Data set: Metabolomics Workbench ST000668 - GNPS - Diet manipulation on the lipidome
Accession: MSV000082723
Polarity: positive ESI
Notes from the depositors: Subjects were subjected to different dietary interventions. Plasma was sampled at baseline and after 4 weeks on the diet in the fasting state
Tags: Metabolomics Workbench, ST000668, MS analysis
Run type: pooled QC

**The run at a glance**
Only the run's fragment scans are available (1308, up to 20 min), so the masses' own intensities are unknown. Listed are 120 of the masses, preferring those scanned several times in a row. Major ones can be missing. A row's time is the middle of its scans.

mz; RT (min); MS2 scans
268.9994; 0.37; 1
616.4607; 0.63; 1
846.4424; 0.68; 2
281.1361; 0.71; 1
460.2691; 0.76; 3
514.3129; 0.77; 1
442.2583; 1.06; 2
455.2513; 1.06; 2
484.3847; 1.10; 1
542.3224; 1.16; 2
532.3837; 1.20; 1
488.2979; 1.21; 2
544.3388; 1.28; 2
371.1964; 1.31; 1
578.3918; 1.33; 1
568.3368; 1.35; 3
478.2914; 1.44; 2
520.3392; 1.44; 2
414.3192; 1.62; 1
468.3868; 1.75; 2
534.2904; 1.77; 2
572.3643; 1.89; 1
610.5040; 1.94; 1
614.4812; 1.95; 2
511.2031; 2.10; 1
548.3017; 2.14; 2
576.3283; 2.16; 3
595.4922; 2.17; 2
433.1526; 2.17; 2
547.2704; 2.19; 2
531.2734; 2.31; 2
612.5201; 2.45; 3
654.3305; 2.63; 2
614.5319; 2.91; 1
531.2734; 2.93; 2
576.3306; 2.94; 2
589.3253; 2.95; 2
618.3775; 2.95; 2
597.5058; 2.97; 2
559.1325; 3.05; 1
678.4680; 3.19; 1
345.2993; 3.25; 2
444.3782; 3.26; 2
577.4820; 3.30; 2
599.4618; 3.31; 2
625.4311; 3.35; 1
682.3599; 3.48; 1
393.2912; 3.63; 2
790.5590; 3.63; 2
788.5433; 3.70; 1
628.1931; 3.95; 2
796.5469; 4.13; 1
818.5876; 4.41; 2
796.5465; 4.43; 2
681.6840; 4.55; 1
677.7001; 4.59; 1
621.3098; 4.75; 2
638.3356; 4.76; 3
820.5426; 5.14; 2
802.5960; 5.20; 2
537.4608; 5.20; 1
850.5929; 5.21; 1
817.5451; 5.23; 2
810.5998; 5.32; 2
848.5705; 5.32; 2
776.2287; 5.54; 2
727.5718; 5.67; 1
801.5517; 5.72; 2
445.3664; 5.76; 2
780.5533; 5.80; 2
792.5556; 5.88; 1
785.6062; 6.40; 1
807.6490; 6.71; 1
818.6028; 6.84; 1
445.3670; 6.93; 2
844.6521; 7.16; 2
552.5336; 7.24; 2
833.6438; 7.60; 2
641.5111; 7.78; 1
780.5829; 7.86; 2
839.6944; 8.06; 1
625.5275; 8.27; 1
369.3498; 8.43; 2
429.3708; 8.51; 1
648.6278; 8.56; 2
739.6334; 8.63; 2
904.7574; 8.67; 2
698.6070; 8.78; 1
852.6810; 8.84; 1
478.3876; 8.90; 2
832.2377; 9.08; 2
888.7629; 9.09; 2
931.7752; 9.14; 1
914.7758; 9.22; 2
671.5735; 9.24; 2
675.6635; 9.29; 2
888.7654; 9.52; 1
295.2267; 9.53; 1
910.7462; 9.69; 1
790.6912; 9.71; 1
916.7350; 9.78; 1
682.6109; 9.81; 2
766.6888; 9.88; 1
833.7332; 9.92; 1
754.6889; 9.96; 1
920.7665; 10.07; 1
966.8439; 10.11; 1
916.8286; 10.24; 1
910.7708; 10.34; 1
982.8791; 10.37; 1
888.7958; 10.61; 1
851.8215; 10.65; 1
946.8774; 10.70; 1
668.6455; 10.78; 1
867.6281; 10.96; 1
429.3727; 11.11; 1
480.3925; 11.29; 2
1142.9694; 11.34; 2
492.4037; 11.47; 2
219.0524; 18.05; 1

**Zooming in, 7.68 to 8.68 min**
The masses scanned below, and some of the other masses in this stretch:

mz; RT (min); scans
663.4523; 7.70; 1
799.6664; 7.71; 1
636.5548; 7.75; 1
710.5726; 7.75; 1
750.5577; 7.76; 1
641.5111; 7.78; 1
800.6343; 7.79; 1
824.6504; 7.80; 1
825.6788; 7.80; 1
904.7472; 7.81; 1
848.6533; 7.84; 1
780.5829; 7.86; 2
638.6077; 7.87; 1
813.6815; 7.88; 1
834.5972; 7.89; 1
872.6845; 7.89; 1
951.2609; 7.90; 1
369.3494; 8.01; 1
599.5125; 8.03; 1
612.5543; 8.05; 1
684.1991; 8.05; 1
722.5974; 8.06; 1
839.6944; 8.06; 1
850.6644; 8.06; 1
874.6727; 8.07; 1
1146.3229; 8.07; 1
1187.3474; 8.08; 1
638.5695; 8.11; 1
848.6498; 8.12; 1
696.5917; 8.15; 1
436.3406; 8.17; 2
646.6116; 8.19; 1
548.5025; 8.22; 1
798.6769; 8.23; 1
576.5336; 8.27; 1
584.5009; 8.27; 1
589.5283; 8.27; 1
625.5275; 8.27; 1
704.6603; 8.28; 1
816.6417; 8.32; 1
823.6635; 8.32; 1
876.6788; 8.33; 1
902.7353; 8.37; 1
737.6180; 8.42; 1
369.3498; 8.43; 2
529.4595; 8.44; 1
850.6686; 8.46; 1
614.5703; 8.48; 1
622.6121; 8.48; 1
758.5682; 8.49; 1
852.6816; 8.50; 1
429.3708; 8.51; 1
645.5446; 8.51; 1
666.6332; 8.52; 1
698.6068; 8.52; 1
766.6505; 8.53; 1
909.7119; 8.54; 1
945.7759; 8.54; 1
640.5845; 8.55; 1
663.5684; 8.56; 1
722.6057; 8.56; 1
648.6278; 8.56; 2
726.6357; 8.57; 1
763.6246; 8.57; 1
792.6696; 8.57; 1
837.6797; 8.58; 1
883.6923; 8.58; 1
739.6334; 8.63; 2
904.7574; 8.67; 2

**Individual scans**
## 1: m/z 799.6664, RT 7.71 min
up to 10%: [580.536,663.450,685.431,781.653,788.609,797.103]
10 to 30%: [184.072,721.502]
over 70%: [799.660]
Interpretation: Lipid: SM 41:2;O2 (C46H91N2O6P, [M+H]+). Sum composition; the individual chains are not resolved.

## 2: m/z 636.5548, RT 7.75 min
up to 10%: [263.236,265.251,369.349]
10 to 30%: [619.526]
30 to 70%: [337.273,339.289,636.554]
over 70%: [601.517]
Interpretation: diacylglycerol; DG 18:1_18:2; C39H70O5; [M+NH4]+. Chain lengths come from the fragments; sn-positions and double-bond positions are open.

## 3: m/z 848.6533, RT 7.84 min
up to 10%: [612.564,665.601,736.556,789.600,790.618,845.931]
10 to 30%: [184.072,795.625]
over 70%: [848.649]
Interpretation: Tentatively the lipid PC O-42:6 (C50H90NO7P, [M+H]+). A better scan would help confirm this.

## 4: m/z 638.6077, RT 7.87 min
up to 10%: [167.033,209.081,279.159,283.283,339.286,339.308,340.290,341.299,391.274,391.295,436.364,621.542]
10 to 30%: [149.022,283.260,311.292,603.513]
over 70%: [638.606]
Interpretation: Ion formula probably C40H80NO4+. A better scan would help confirm this.

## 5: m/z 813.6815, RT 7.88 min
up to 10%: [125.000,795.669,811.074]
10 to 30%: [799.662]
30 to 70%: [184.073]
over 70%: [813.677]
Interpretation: Fragments: 795.669 C47H92N2O5P+, 184.073 C5H15NO4P+. sphingomyelin; SM 42:2;O2; C47H93N2O6P; [M+H]+.

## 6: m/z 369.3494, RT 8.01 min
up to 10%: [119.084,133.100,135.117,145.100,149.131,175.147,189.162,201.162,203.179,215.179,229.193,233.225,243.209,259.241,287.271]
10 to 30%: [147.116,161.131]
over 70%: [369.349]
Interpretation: Peaks explained: 215.179 C16H23+, 175.147 C13H19+, 161.131 C12H17+, 149.131 C11H17+, 147.116 C11H15+, 135.117 C10H15+. Composition C27H45+; not identified further.

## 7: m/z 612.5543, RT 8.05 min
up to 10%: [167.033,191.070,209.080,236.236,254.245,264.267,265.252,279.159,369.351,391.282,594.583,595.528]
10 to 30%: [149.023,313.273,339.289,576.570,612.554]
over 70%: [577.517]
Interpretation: Level 3: DG 16:0_18:1 | C37H70O5 | [M+NH4]+. Chain lengths come from the fragments; sn-positions and double-bond positions are open.

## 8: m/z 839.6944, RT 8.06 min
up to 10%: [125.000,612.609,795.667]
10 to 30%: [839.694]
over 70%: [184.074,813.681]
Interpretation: Assigned ions: 813.681 C47H94N2O6P+, 184.074 C5H15NO4P+. Fragments are those of a sphingomyelin. Mass fits SM 44:3;O2, C49H95N2O6P, as [M+H]+.

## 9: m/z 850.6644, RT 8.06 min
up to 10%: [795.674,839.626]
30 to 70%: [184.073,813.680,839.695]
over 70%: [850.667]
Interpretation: Level 3: PC O-42:5 | C50H92NO7P | [M+H]+.

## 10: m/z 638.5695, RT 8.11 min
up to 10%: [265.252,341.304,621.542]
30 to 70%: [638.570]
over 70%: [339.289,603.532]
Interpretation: Fragment formulas: 603.532 C39H71O4+, 339.289 C21H39O3+. Level 3: DG 18:1_18:1 | C39H72O5 | [M+NH4]+.

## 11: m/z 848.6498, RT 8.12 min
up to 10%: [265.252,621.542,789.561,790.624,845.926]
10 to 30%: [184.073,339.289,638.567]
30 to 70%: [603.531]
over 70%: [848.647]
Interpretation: Assigned product ions: 603.531 C39H71O4+, 184.073 C5H15NO4P+. ether phosphatidylcholine; PC O-42:6; C50H90NO7P; [M+H]+. Sum composition; the individual chains are not resolved.

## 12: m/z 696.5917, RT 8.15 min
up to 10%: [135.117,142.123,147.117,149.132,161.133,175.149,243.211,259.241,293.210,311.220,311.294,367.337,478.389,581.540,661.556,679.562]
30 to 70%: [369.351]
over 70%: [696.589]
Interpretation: Fragment formulas: 661.556 C45H73O3+, 369.351 C27H45+. Ion C45H78NO4+, likely [M+NH4]+ of C45H74O4; structure open.

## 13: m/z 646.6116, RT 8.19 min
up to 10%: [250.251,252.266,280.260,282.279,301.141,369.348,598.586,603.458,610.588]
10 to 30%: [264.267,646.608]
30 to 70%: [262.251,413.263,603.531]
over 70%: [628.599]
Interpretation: Assigned product ions: 628.599 C42H78NO2+, 610.588 C42H76NO+, 264.267 C18H34N+, 262.251 C18H32N+. Ion C42H80NO3+, likely [M+H]+ of C42H79NO3; structure open.

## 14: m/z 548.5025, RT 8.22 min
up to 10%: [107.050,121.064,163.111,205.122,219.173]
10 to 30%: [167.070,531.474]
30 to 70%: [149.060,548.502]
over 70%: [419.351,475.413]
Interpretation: Peaks explained: 475.413 C31H55O3+, 419.351 C27H47O3+. Composition C35H66NO3+; not identified further.

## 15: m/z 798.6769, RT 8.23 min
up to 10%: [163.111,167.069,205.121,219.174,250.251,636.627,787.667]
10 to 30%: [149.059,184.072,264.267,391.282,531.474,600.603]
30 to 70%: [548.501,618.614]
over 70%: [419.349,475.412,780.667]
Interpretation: Peaks explained: 780.667 C47H90NO7+, 618.614 C41H80NO2+, 548.501 C35H66NO3+, 419.349 C27H47O3+. Ion C47H92NO8+, likely [M+H]+ of C47H91NO8; structure open. Class: Sphingolipids.

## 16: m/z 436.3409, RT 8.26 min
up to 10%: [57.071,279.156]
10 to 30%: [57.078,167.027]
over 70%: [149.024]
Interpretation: Composition C26H46NO4+; not identified further. A better scan would help confirm this.

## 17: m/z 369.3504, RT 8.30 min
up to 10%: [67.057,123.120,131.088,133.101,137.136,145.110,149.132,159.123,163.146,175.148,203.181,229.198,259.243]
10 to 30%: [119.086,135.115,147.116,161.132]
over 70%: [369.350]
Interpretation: By mass alone: 161.132 C12H17+, 159.123 C6H15N4O+, 149.132 C11H17+, 147.116 C11H15+, 133.101 C10H13+.

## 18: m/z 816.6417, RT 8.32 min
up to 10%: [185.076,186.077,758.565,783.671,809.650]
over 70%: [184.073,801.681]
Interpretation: phosphatidylcholine; PC 38:1; C46H90NO8P; [M+H]+.

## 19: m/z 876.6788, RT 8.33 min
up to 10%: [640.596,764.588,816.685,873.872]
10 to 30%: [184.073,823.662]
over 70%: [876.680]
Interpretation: ether phosphatidylcholine; PC O-44:6; C52H94NO7P; [M+H]+.

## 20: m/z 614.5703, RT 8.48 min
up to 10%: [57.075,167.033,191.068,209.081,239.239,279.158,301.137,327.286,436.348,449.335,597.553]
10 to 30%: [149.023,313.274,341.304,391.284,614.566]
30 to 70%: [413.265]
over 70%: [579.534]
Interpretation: Peaks explained: 579.534 C37H71O4+, 341.304 C21H41O3+, 313.274 C19H37O3+. Ion formula probably C37H76NO5+.

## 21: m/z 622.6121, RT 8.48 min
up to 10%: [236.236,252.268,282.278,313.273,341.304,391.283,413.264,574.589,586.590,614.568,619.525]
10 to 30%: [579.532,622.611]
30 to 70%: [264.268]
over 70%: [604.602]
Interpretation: [M+H]+ of Cer 18:1;O2/22:0, C40H79NO3 (rule-based lipid annotation). Double-bond positions are not determined.

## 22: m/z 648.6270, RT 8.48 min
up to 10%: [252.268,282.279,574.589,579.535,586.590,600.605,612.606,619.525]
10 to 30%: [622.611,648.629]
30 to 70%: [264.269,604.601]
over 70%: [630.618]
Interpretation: Fragments: 630.618 C42H80NO2+, 622.611 C40H80NO3+, 604.601 C40H78NO2+, 264.269 C18H34N+. Lipid: Cer 18:1;O2/24:1 (C42H81NO3, [M+H]+).

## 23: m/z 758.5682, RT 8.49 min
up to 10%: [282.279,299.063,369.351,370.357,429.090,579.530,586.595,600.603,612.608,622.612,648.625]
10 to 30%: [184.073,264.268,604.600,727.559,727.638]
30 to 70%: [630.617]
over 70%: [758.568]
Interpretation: Peaks explained: 622.612 C40H80NO3+, 604.600 C40H78NO2+, 264.268 C18H34N+, 184.073 C5H15NO4P+. Level 3: PC 34:2 | C42H80NO8P | [M+H]+.

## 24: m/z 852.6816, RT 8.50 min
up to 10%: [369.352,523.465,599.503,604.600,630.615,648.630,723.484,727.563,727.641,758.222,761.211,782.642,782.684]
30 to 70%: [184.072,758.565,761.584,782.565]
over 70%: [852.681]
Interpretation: Fragment formulas: 727.563 C42H80O7P+, 630.615 C42H80NO2+, 184.072 C5H15NO4P+. Level 3: PC O-42:4 | C50H94NO7P | [M+H]+.

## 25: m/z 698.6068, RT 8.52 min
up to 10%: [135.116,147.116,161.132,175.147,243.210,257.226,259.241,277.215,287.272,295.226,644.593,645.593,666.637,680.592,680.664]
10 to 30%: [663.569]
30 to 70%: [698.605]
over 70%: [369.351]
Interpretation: Fragments: 663.569 C45H75O3+, 644.593 C42H78NO3+, 369.351 C27H45+, 295.226 C18H31O3+. Composition C45H80NO4+; not identified further.

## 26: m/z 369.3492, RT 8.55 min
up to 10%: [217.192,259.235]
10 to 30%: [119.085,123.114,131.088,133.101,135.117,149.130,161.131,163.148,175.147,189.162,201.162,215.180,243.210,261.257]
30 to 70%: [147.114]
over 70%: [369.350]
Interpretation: Composition C27H45+; not identified further. A better scan would help confirm this.

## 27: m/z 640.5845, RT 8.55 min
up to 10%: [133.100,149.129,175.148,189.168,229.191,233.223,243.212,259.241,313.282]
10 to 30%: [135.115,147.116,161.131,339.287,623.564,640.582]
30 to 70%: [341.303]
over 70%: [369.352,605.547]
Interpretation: Fragment formulas: 605.547 C39H73O4+, 341.303 C21H41O3+, 339.287 C21H39O3+, 147.116 C11H15+. diacylglycerol; DG 18:0_18:1; C39H74O5; [M+NH4]+. Double-bond positions are not determined.

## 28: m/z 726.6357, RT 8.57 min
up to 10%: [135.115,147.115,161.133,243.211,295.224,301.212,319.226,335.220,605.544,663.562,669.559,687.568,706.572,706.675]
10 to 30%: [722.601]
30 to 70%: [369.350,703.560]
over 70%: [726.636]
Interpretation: Ion formula probably C47H84NO4+. A better scan would help confirm this.

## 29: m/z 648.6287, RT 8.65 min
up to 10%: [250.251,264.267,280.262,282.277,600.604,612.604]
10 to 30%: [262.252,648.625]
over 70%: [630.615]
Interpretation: Fragments: 630.615 C42H80NO2+, 262.252 C18H32N+. Composition C42H82NO3+; not identified further.

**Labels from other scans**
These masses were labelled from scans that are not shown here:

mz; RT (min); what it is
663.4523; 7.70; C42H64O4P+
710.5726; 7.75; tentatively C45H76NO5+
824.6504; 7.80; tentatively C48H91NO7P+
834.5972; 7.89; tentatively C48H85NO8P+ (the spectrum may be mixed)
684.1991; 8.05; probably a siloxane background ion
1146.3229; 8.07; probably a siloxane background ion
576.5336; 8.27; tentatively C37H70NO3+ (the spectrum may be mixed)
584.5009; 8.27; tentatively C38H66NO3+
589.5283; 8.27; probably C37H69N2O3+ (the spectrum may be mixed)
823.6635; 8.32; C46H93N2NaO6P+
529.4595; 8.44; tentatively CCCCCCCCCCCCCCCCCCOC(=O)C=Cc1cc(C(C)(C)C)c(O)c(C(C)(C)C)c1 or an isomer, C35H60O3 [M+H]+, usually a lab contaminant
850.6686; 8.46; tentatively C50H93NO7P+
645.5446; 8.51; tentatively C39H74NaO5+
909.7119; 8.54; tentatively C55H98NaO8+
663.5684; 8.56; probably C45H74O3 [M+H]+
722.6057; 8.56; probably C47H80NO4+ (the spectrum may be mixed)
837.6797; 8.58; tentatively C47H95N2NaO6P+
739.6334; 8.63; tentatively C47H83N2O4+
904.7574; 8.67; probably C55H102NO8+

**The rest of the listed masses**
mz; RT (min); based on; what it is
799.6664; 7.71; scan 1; SM 41:2;O2, C46H91N2O6P [M+H]+
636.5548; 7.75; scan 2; DG 18:1_18:2, C39H70O5 [M+NH4]+
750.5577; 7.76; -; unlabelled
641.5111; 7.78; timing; probably [M+Na]+ of the molecule that gives 636.5548 (DG 18:1_18:2)
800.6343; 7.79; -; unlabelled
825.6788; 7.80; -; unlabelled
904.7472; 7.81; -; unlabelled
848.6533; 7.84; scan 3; tentatively PC O-42:6, C50H90NO7P [M+H]+
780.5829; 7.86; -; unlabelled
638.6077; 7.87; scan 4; tentatively C40H80NO4+
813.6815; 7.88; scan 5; SM 42:2;O2, C47H93N2O6P [M+H]+
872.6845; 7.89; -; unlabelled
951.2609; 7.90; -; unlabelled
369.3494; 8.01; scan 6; C27H45+
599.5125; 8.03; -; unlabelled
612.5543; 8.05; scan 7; DG 16:0_18:1, C37H70O5 [M+NH4]+
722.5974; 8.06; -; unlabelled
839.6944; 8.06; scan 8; SM 44:3;O2, C49H95N2O6P [M+H]+
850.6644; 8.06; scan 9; PC O-42:5, C50H92NO7P [M+H]+
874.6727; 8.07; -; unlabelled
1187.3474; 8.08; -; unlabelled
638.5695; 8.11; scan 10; DG 18:1_18:1, C39H72O5 [M+NH4]+
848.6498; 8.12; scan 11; PC O-42:6, C50H90NO7P [M+H]+
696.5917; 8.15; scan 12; probably C45H74O4 [M+NH4]+
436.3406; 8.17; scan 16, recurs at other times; probably C26H46NO4+ (perhaps background, or a peak's tail)
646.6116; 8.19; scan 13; probably C42H79NO3 [M+H]+
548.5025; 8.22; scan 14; C35H66NO3+
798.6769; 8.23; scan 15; probably C47H91NO8 [M+H]+
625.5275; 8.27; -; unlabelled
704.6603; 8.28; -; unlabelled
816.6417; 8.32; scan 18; PC 38:1, C46H90NO8P [M+H]+
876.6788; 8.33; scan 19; PC O-44:6, C52H94NO7P [M+H]+
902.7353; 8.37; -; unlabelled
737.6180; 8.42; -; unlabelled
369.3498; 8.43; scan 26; probably C27H45+
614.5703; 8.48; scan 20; tentatively C37H76NO5+
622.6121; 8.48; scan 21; Cer 18:1;O2/22:0, C40H79NO3 [M+H]+
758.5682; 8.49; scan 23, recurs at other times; PC 34:2, C42H80NO8P [M+H]+ (perhaps background, or a peak's tail)
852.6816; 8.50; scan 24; PC O-42:4, C50H94NO7P [M+H]+
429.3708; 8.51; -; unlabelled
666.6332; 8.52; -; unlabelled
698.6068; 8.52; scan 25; C45H80NO4+
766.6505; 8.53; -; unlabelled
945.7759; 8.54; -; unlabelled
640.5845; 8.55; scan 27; DG 18:0_18:1, C39H74O5 [M+NH4]+
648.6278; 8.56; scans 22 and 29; Cer 18:1;O2/24:1, C42H81NO3 [M+H]+
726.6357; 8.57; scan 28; tentatively C47H84NO4+
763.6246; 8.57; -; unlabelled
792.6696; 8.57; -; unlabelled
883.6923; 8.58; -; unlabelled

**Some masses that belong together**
- At 7.75 min, 2 masses probably come from one molecule, DG 18:1_18:2 (C39H70O5): 636.5548 [M+NH4]+ and 641.5111 [M+Na]+.